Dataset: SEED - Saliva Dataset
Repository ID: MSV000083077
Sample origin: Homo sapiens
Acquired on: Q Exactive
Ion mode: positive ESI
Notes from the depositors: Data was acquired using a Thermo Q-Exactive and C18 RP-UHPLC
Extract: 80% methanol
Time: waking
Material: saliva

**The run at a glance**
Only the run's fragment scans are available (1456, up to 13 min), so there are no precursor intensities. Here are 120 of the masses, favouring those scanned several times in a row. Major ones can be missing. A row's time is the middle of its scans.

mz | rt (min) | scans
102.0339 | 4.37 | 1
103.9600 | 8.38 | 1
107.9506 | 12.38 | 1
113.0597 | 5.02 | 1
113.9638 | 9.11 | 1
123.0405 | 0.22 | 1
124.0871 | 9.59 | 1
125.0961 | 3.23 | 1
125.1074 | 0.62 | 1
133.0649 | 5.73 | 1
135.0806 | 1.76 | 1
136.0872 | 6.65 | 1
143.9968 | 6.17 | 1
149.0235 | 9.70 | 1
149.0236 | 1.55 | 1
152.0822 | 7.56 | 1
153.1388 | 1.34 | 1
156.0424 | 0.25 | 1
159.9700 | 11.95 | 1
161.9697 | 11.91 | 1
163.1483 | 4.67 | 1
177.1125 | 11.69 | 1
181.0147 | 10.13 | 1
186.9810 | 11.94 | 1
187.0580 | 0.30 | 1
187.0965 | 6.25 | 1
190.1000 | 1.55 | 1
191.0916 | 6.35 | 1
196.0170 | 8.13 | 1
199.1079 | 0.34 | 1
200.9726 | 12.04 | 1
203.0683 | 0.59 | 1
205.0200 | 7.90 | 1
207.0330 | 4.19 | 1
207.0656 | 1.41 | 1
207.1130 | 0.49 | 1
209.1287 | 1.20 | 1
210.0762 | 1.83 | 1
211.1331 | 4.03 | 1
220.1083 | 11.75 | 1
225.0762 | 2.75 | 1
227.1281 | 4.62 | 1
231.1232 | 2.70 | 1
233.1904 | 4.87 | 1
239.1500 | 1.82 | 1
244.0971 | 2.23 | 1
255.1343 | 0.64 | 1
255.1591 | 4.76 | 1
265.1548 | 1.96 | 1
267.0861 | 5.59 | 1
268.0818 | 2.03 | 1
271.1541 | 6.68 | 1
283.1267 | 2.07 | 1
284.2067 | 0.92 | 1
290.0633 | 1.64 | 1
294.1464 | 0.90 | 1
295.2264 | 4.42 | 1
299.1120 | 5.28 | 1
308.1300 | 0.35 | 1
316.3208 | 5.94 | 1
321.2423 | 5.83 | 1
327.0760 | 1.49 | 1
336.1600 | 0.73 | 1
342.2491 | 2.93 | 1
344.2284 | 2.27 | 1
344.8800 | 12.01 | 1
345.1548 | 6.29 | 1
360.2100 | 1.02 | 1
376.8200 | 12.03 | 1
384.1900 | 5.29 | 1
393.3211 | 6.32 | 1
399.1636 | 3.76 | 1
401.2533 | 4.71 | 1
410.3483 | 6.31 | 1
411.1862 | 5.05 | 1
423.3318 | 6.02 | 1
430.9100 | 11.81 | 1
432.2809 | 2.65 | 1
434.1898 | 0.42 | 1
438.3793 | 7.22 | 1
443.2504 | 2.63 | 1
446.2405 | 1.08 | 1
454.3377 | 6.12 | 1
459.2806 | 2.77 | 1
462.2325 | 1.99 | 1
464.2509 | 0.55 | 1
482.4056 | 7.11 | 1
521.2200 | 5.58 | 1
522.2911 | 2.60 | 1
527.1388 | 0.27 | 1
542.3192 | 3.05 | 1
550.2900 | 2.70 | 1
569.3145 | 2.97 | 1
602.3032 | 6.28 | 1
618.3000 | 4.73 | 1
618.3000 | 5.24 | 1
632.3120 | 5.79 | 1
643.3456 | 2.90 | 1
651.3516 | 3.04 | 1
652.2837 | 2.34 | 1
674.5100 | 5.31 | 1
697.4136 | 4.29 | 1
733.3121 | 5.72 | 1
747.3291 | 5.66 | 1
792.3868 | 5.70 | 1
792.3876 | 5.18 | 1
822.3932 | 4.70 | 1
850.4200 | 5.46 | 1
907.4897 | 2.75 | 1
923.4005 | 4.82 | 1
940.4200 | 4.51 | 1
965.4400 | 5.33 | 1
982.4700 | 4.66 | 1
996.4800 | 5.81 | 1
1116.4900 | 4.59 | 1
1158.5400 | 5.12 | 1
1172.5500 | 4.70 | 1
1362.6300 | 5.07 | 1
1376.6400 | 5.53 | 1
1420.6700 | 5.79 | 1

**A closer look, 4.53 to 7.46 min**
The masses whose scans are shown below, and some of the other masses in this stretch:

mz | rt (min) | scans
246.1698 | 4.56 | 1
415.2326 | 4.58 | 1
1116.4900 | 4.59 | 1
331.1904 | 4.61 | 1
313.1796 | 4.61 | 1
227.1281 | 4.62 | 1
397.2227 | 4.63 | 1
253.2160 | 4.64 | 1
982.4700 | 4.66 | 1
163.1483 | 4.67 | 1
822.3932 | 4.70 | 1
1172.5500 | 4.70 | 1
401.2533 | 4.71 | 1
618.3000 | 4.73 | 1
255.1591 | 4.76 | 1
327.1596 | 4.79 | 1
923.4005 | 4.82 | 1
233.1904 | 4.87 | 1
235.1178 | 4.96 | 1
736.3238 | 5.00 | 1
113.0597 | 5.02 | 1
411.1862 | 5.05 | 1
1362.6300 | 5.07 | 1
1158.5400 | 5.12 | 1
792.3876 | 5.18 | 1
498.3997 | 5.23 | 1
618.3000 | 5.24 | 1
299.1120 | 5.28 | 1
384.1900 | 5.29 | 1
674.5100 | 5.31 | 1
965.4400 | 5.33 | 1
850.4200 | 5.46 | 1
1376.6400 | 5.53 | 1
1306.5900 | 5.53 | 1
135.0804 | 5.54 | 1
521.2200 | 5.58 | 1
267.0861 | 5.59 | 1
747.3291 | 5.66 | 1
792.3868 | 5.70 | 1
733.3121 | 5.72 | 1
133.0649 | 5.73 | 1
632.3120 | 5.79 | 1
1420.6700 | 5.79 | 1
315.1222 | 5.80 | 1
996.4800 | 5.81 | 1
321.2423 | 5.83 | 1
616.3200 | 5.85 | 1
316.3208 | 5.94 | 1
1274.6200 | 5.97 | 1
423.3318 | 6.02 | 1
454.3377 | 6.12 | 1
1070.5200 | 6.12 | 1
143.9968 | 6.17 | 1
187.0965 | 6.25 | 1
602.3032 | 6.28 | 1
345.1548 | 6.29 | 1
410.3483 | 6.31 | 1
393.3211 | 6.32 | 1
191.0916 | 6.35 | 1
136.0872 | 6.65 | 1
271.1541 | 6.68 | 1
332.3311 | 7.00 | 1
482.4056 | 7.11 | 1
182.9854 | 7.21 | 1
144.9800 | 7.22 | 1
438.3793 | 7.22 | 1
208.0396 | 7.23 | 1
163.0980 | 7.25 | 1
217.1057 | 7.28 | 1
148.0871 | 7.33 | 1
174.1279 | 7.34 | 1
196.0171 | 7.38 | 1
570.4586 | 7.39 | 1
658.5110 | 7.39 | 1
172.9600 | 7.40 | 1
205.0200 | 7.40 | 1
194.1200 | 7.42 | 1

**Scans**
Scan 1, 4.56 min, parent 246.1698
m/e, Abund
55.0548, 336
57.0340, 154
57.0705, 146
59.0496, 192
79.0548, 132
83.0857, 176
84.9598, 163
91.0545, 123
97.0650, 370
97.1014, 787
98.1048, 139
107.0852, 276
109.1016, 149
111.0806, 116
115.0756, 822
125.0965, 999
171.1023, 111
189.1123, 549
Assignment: The ion is C12H24NO4+.
Fragment ions:
189.1123 C9H17O4+ (C3H7N lost)
171.1023 C9H15O3+ (C3H9NO lost)
125.0965 C8H13O+
115.0756 C6H11O2+
111.0806 C7H11O+
109.1016 C8H13+
107.0852 C8H11+
97.1014 C7H13+
97.0650 C6H9O+
91.0545 C7H7+
83.0857 C6H11+
79.0548 C6H7+
59.0496 C3H7O+
57.0705 C4H9+
57.0340 C3H5O+
55.0548 C4H7+

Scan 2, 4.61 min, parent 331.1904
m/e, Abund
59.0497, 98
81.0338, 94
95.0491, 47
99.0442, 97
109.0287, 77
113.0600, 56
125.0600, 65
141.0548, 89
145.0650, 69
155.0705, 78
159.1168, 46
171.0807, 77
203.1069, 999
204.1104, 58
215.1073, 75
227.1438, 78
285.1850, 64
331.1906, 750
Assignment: [M+H]+ of C20H26O4; best candidate, uncertain: 15-Hydroxy-7-oxodehydroabietic acid, CC(C)(O)c1ccc2c(c1)C(=O)CC1C(C)(C(=O)O)CCCC21C.
Ranked candidates for C20H26O4 [M+H]+:
15-Hydroxy-7-oxodehydroabietic acid, CC(C)(O)c1ccc2c(c1)C(=O)CC1C(C)(C(=O)O)CCCC21C 52%
something else 48%
Fragment ions:
331.1906 precursor
285.1850 C19H25O2+ (CH2O2 lost)
227.1438 C16H19O+
215.1073 C14H15O2+
203.1069 C13H15O2+
171.0807 C12H11O+
159.1168 C12H15+
155.0705 C8H11O3+
145.0650 C10H9O+
141.0548 C7H9O3+
125.0600 C7H9O2+
113.0600 C6H9O2+
109.0287 C6H5O2+
99.0442 C5H7O2+
95.0491 C6H7O+
81.0338 C5H5O+
59.0497 C3H7O+

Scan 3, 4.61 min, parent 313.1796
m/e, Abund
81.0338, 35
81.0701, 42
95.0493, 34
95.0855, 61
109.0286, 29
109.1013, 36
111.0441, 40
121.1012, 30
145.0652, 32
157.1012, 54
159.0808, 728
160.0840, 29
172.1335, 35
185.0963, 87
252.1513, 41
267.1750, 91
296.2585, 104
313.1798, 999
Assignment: Elutes with scan 2, and the two masses fit one molecule, C20H26O4, as [M+H]+ there and [M+H-H2O]+ here. That would make the ion C20H25O3+.
Fragment ions:
313.1798 precursor
267.1750 C19H23O+ (CH2O2 lost)
185.0963 C13H13O+
159.0808 C11H11O+
157.1012 C12H13+
145.0652 C10H9O+
121.1012 C9H13+
111.0441 C6H7O2+
109.1013 C8H13+
95.0855 C7H11+
95.0493 C6H7O+
81.0701 C6H9+
81.0338 C5H5O+

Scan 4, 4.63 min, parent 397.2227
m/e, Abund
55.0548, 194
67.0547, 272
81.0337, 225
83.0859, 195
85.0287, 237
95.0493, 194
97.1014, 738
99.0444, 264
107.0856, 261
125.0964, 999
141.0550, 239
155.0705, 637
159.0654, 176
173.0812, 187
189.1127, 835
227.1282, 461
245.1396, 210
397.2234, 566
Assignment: The ion is C21H33O7+. Another ion of the same compound would help confirm this.
Fragment ions:
397.2234 precursor
245.1396 C12H21O5+
227.1282 C12H19O4+
189.1127 C9H17O4+
173.0812 C8H13O4+
159.0654 C7H11O4+
155.0705 C8H11O3+
141.0550 C7H9O3+
125.0964 C8H13O+
107.0856 C8H11+
99.0444 C5H7O2+
97.1014 C7H13+
95.0493 C6H7O+
85.0287 C4H5O2+
83.0859 C6H11+
81.0337 C5H5O+
67.0547 C5H7+
55.0548 C4H7+

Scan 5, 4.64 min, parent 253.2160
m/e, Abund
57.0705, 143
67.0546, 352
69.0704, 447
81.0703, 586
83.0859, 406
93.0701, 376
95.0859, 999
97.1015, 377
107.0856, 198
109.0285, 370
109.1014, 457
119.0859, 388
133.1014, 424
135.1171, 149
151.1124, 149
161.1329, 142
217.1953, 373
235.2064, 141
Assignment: The ion is C16H29O2+.
Fragment ions:
235.2064 C16H27O+ (H2O lost)
217.1953 C16H25+ (2 H2O lost)
151.1124 C10H15O+
135.1171 C10H15+
133.1014 C10H13+
119.0859 C9H11+
109.1014 C8H13+
107.0856 C8H11+
97.1015 C7H13+
95.0859 C7H11+
93.0701 C7H9+
83.0859 C6H11+
81.0703 C6H9+
69.0704 C5H9+
67.0546 C5H7+
57.0705 C4H9+

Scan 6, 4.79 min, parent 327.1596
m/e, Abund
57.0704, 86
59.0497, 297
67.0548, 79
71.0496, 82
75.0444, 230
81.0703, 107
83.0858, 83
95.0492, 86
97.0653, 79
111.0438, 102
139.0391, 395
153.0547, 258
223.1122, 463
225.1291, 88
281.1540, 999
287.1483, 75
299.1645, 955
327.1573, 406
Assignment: The ion is C20H23O4+.
Fragment ions:
327.1573 precursor
299.1645 C19H23O3+ (CO lost)
281.1540 C19H21O2+ (CH2O2 lost)
223.1122 C16H15O+
153.0547 C8H9O3+
139.0391 C7H7O3+
111.0438 C6H7O2+
97.0653 C6H9O+
95.0492 C6H7O+
83.0858 C6H11+
81.0703 C6H9+
75.0444 C3H7O2+
71.0496 C4H7O+
67.0548 C5H7+
59.0497 C3H7O+
57.0704 C4H9+

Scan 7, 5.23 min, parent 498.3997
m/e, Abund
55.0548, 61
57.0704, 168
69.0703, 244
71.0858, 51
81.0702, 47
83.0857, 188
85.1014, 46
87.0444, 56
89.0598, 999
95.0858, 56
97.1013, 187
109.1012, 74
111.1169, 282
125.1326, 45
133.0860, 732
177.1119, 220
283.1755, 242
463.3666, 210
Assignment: Ion C25H56NO8+, likely [M+NH4]+ of C25H52O8; structure open.
Ranked candidates for C25H52O8 [M+NH4]+:
CCCCCCCCCCCC(O)COCCOCCOCCOCCOCCOCCO (in silico) 10%
CCCCCCCCCCCOCCOCCOCCOCCOCCOCCOCCO 4%
something else 86%
Fragment ions:
283.1755 C12H27O7+
177.1119 C8H17O4+
133.0860 C6H13O3+
125.1326 C9H17+
111.1169 C8H15+
109.1012 C8H13+
97.1013 C7H13+
95.0858 C7H11+
89.0598 C4H9O2+
87.0444 C4H7O2+
85.1014 C6H13+
83.0857 C6H11+
81.0702 C6H9+
71.0858 C5H11+
69.0703 C5H9+
57.0704 C4H9+
55.0548 C4H7+

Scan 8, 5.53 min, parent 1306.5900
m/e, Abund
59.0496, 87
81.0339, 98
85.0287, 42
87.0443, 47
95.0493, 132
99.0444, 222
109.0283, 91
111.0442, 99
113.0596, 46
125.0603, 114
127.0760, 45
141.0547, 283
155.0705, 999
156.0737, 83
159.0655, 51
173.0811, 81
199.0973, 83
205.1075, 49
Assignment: Small ions: 173.0811 C8H13O4+, 159.0655 C7H11O4+, 155.0705 C8H11O3+, 141.0547 C7H9O3+, 125.0603 C7H9O2+, 111.0442 C6H7O2+, 109.0283 C6H5O2+, 99.0444 C5H7O2+, 95.0493 C6H7O+, 81.0339 C5H5O+, 59.0496 C3H7O+.

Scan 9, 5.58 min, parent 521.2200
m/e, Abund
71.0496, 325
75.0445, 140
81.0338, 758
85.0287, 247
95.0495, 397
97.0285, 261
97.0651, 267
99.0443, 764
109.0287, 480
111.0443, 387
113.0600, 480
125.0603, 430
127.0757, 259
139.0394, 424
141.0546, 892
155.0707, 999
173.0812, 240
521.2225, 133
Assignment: Small ions: 173.0812 C8H13O4+, 155.0707 C8H11O3+, 141.0546 C7H9O3+, 139.0394 C7H7O3+, 127.0757 C7H11O2+, 125.0603 C7H9O2+, 113.0600 C6H9O2+, 111.0443 C6H7O2+, 109.0287 C6H5O2+, 99.0443 C5H7O2+, 97.0651 C6H9O+, 97.0285 C5H5O2+, 95.0495 C6H7O+, 85.0287 C4H5O2+, 81.0338 C5H5O+, 75.0445 C3H7O2+, 71.0496 C4H7O+.

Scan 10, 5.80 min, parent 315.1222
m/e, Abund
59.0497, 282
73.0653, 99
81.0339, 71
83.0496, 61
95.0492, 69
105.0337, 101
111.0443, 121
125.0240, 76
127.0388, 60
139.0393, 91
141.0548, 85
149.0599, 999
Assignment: [M+H]+ of C18H18O5; best candidate, uncertain: Diethylene glycol dibenzoate, O=C(OCCOCCOC(=O)c1ccccc1)c1ccccc1.
Ranked candidates for C18H18O5 [M+H]+:
Diethylene glycol dibenzoate, O=C(OCCOCCOC(=O)c1ccccc1)c1ccccc1 62%
something else 38%
Fragment ions:
149.0599 C9H9O2+
141.0548 C7H9O3+
139.0393 C7H7O3+
127.0388 C6H7O3+
125.0240 C6H5O3+
111.0443 C6H7O2+
105.0337 C7H5O+
95.0492 C6H7O+
83.0496 C5H7O+
81.0339 C5H5O+
73.0653 C4H9O+
59.0497 C3H7O+

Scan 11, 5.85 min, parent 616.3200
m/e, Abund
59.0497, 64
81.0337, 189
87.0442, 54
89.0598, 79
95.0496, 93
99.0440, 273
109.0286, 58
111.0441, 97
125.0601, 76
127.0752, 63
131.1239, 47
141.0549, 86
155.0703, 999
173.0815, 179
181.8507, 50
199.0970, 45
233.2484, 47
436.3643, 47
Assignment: Ion C26H50NO15+, likely [M+NH4]+ of C26H46O15; structure open.
Fragment ions:
199.0970 C10H15O4+
173.0815 C8H13O4+
155.0703 C8H11O3+
141.0549 C7H9O3+
127.0752 C7H11O2+
125.0601 C7H9O2+
111.0441 C6H7O2+
109.0286 C6H5O2+
99.0440 C5H7O2+
95.0496 C6H7O+
89.0598 C4H9O2+
87.0442 C4H7O2+
81.0337 C5H5O+
59.0497 C3H7O+

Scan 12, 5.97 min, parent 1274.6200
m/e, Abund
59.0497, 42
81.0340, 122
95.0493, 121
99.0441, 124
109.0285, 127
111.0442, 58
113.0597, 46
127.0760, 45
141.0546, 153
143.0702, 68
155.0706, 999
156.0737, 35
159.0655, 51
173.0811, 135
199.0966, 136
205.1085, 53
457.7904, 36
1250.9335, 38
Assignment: Small ions: 173.0811 C8H13O4+, 159.0655 C7H11O4+, 155.0706 C8H11O3+, 143.0702 C7H11O3+, 141.0546 C7H9O3+, 111.0442 C6H7O2+, 109.0285 C6H5O2+, 99.0441 C5H7O2+, 95.0493 C6H7O+, 81.0340 C5H5O+.

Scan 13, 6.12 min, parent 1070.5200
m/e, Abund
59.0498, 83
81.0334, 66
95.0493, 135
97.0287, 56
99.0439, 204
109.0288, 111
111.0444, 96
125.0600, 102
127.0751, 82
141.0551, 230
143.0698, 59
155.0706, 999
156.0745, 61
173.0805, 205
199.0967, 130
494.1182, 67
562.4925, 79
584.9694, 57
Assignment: Small ions: 155.0706 C8H11O3+, 141.0551 C7H9O3+, 125.0600 C7H9O2+, 111.0444 C6H7O2+, 109.0288 C6H5O2+, 99.0439 C5H7O2+, 97.0287 C5H5O2+, 95.0493 C6H7O+, 81.0334 C5H5O+, 59.0498 C3H7O+.

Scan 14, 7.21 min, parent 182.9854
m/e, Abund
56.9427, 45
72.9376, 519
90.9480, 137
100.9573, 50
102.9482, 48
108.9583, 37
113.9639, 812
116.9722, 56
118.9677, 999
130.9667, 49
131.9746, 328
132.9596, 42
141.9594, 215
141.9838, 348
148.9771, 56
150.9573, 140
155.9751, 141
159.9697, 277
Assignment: Likely inorganic or metal-containing ion.

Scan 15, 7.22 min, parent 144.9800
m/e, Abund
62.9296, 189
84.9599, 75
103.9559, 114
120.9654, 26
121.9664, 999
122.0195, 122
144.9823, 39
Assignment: Likely inorganic or metal-containing ion.

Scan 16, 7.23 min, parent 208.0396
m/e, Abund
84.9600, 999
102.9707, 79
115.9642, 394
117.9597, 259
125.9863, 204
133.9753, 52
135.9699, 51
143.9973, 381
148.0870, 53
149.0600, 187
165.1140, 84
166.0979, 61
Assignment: Reads as calcium adduct ion (CaC7H10N3O2+).

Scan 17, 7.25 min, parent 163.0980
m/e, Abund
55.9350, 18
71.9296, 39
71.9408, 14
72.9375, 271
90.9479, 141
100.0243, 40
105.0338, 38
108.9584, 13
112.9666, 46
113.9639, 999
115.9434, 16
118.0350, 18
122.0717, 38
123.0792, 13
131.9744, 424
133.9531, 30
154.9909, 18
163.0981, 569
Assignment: Ion formula probably C8H11N4+. This scan alone may not settle the call. Some main peaks are unassigned, so the spectrum may be mixed.

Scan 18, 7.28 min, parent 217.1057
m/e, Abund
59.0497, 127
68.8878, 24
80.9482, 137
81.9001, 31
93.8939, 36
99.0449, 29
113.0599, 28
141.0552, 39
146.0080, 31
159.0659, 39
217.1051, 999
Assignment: Likely inorganic or metal-containing ion. This scan alone may not settle the call.

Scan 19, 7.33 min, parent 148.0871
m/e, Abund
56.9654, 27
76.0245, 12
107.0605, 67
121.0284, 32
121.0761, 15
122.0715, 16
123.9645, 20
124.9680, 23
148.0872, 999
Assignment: The ion is C8H10N3+.

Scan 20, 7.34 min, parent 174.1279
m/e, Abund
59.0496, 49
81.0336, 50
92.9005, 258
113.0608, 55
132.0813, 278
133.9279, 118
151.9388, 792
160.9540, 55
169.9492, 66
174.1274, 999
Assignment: Ion formula probably C12H16N+.

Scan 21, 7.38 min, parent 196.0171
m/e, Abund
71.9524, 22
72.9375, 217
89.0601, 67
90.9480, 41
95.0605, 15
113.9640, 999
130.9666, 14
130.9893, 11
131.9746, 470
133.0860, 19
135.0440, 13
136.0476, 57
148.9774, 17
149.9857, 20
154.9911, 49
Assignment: Likely inorganic or metal-containing ion.

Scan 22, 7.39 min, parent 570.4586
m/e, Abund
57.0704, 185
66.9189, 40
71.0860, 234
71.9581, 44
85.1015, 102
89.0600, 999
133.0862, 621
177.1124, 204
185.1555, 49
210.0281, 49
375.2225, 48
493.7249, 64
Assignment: [M+NH4]+ of C29H60O9; a weak lead is CCCCCCCCCCCCCOCCOCCOCCOCCOCCOCCOCCOCCO or something close to it. Likely class: Organooxygen compounds.
Fragment ions:
177.1124 C8H17O4+
133.0862 C6H13O3+
89.0600 C4H9O2+
85.1015 C6H13+
71.0860 C5H11+
57.0704 C4H9+

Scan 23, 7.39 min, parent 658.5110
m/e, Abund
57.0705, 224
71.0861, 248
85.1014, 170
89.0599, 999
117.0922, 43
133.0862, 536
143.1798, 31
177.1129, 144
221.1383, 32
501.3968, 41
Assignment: [M+NH4]+ of C33H68O11; a weak lead is C13-Alcohol-10-ethoxylate, CCCCCCCCCCCCCOCCOCCOCCOCCOCCOCCOCCOCCOCCOCCO or something close to it. Likely class: Organooxygen compounds.
Ranked candidates for C33H68O11 [M+NH4]+:
C13-Alcohol-10-ethoxylate, CCCCCCCCCCCCCOCCOCCOCCOCCOCCOCCOCCOCCOCCOCCO 38%
CC(C)CCCCCCCCCCOCCOCCOCCOCCOCCOCCOCCOCCOCCOCCO 4%
something else 58%
Fragment ions:
177.1129 C8H17O4+
133.0862 C6H13O3+
117.0922 C6H13O2+
89.0599 C4H9O2+
85.1014 C6H13+
71.0861 C5H11+
57.0705 C4H9+

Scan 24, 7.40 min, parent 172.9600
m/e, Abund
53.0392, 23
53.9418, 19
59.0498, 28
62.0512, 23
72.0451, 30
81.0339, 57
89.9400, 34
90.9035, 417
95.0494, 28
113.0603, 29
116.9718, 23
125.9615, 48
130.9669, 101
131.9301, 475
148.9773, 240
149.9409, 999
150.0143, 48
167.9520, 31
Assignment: Likely inorganic or metal-containing ion.

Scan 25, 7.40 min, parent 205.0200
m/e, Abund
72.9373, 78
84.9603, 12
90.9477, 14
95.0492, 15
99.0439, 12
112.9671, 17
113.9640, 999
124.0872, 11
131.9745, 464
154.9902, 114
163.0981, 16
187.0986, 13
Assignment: Likely inorganic or metal-containing ion.

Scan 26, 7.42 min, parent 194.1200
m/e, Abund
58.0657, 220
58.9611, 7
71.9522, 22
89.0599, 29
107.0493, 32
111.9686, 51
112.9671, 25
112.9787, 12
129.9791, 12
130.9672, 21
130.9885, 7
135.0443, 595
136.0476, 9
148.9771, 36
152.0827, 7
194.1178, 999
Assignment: Ion C11H16NO2+, likely [M+H]+ of C11H15NO2; structure open.
Ranked candidates for C11H15NO2 [M+H]+:
Butyl 4-aminobenzoate, CCCCOC(=O)c1ccc(N)cc1 36%
pentyl pyridine-4-carboxylate, CCCCCOC(=O)c1ccncc1 4%
something else 60%
Fragment ions:
194.1178 precursor
135.0443 C8H7O2+ (C3H9N lost)
107.0493 C7H7O+ (C4H9NO lost)
58.0657 C3H8N+

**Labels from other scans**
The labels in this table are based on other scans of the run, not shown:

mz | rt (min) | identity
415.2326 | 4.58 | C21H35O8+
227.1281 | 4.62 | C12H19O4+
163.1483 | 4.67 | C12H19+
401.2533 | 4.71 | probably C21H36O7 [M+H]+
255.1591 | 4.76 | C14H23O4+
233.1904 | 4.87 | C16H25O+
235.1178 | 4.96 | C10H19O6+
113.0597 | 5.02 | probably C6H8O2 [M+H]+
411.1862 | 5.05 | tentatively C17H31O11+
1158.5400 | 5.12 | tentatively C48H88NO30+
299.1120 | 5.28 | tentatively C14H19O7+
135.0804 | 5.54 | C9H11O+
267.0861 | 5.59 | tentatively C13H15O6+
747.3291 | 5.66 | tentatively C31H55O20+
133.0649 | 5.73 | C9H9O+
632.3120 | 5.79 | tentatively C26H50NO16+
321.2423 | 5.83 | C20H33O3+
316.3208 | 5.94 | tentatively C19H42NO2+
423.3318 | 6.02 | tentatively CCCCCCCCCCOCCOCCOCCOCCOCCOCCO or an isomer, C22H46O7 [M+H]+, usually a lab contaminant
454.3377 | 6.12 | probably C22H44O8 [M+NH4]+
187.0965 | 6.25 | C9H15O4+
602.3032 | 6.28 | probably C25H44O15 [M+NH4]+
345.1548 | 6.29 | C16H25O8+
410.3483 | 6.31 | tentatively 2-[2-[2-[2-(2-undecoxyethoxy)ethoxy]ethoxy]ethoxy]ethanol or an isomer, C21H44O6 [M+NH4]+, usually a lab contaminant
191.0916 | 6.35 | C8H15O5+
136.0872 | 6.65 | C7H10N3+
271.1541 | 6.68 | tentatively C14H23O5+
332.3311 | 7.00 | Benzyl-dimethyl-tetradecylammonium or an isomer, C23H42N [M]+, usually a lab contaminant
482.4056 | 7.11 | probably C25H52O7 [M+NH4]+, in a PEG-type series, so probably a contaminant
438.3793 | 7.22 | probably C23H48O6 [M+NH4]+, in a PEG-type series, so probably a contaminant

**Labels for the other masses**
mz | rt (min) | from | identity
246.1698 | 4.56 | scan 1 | C12H24NO4+
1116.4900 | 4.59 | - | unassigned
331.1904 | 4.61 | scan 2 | tentatively 15-Hydroxy-7-oxodehydroabietic acid, C20H26O4 [M+H]+
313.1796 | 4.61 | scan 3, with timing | probably [M+H-H2O]+ of the molecule that gives 331.1904 (tentatively 15-Hydroxy-7-oxodehydroabietic acid)
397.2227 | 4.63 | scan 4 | probably C21H33O7+
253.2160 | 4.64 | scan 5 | C16H29O2+
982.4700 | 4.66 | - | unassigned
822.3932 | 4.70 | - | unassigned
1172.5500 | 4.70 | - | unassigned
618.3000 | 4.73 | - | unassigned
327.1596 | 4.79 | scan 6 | C20H23O4+
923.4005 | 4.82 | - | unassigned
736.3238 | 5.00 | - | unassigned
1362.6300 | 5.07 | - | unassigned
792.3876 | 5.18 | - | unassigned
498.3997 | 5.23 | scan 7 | probably C25H52O8 [M+NH4]+
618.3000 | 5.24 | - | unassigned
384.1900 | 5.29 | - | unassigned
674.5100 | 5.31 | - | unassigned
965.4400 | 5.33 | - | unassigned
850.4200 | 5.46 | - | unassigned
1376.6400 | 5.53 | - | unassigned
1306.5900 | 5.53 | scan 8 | unassigned
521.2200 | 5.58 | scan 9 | unassigned
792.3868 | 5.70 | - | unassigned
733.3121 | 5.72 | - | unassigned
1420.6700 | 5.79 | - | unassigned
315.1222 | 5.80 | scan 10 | tentatively Diethylene glycol dibenzoate, C18H18O5 [M+H]+, usually a lab contaminant
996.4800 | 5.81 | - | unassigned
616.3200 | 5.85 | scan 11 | probably C26H46O15 [M+NH4]+
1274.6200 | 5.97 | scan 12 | unassigned
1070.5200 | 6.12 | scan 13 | unassigned
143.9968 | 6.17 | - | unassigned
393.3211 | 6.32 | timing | probably [M+H]+ of the molecule that gives 410.3483 (C21H44O6), usually a lab contaminant
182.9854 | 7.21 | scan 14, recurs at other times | probably an inorganic or metal-containing ion (perhaps background, or a peak's tail)
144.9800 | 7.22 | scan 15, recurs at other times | probably an inorganic or metal-containing ion (perhaps background, or a peak's tail)
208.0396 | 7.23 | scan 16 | probably a calcium adduct ion
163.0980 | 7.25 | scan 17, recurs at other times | tentatively C8H11N4+ (the spectrum may be mixed) (perhaps background, or a peak's tail)
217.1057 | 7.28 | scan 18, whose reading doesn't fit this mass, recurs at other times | unassigned (perhaps background, or a peak's tail)
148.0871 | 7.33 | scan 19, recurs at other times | probably C8H10N3+ (perhaps background, or a peak's tail)
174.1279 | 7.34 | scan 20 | tentatively C12H16N+
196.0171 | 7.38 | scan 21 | probably an inorganic or metal-containing ion
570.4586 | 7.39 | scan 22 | tentatively CCCCCCCCCCCCCOCCOCCOCCOCCOCCOCCOCCOCCO or an isomer, C29H60O9 [M+NH4]+, usually a lab contaminant
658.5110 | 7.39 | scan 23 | tentatively C13-Alcohol-10-ethoxylate or an isomer, C33H68O11 [M+NH4]+, usually a lab contaminant
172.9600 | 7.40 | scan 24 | probably an inorganic or metal-containing ion
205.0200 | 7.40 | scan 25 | probably an inorganic or metal-containing ion
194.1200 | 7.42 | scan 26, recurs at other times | probably C11H15NO2 [M+H]+ (perhaps background, or a peak's tail)

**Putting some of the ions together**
- At 4.61 min, 2 masses probably come from one molecule, tentatively 15-Hydroxy-7-oxodehydroabietic acid (C20H26O4): 331.1904 [M+H]+ and 313.1796 [M+H-H2O]+.
- At 6.31 min, 2 masses probably come from one molecule, tentatively 2-[2-[2-[2-(2-undecoxyethoxy)ethoxy]ethoxy]ethoxy]ethanol or an isomer (C21H44O6), usually a lab contaminant: 410.3483 [M+NH4]+ and 393.3211 [M+H]+.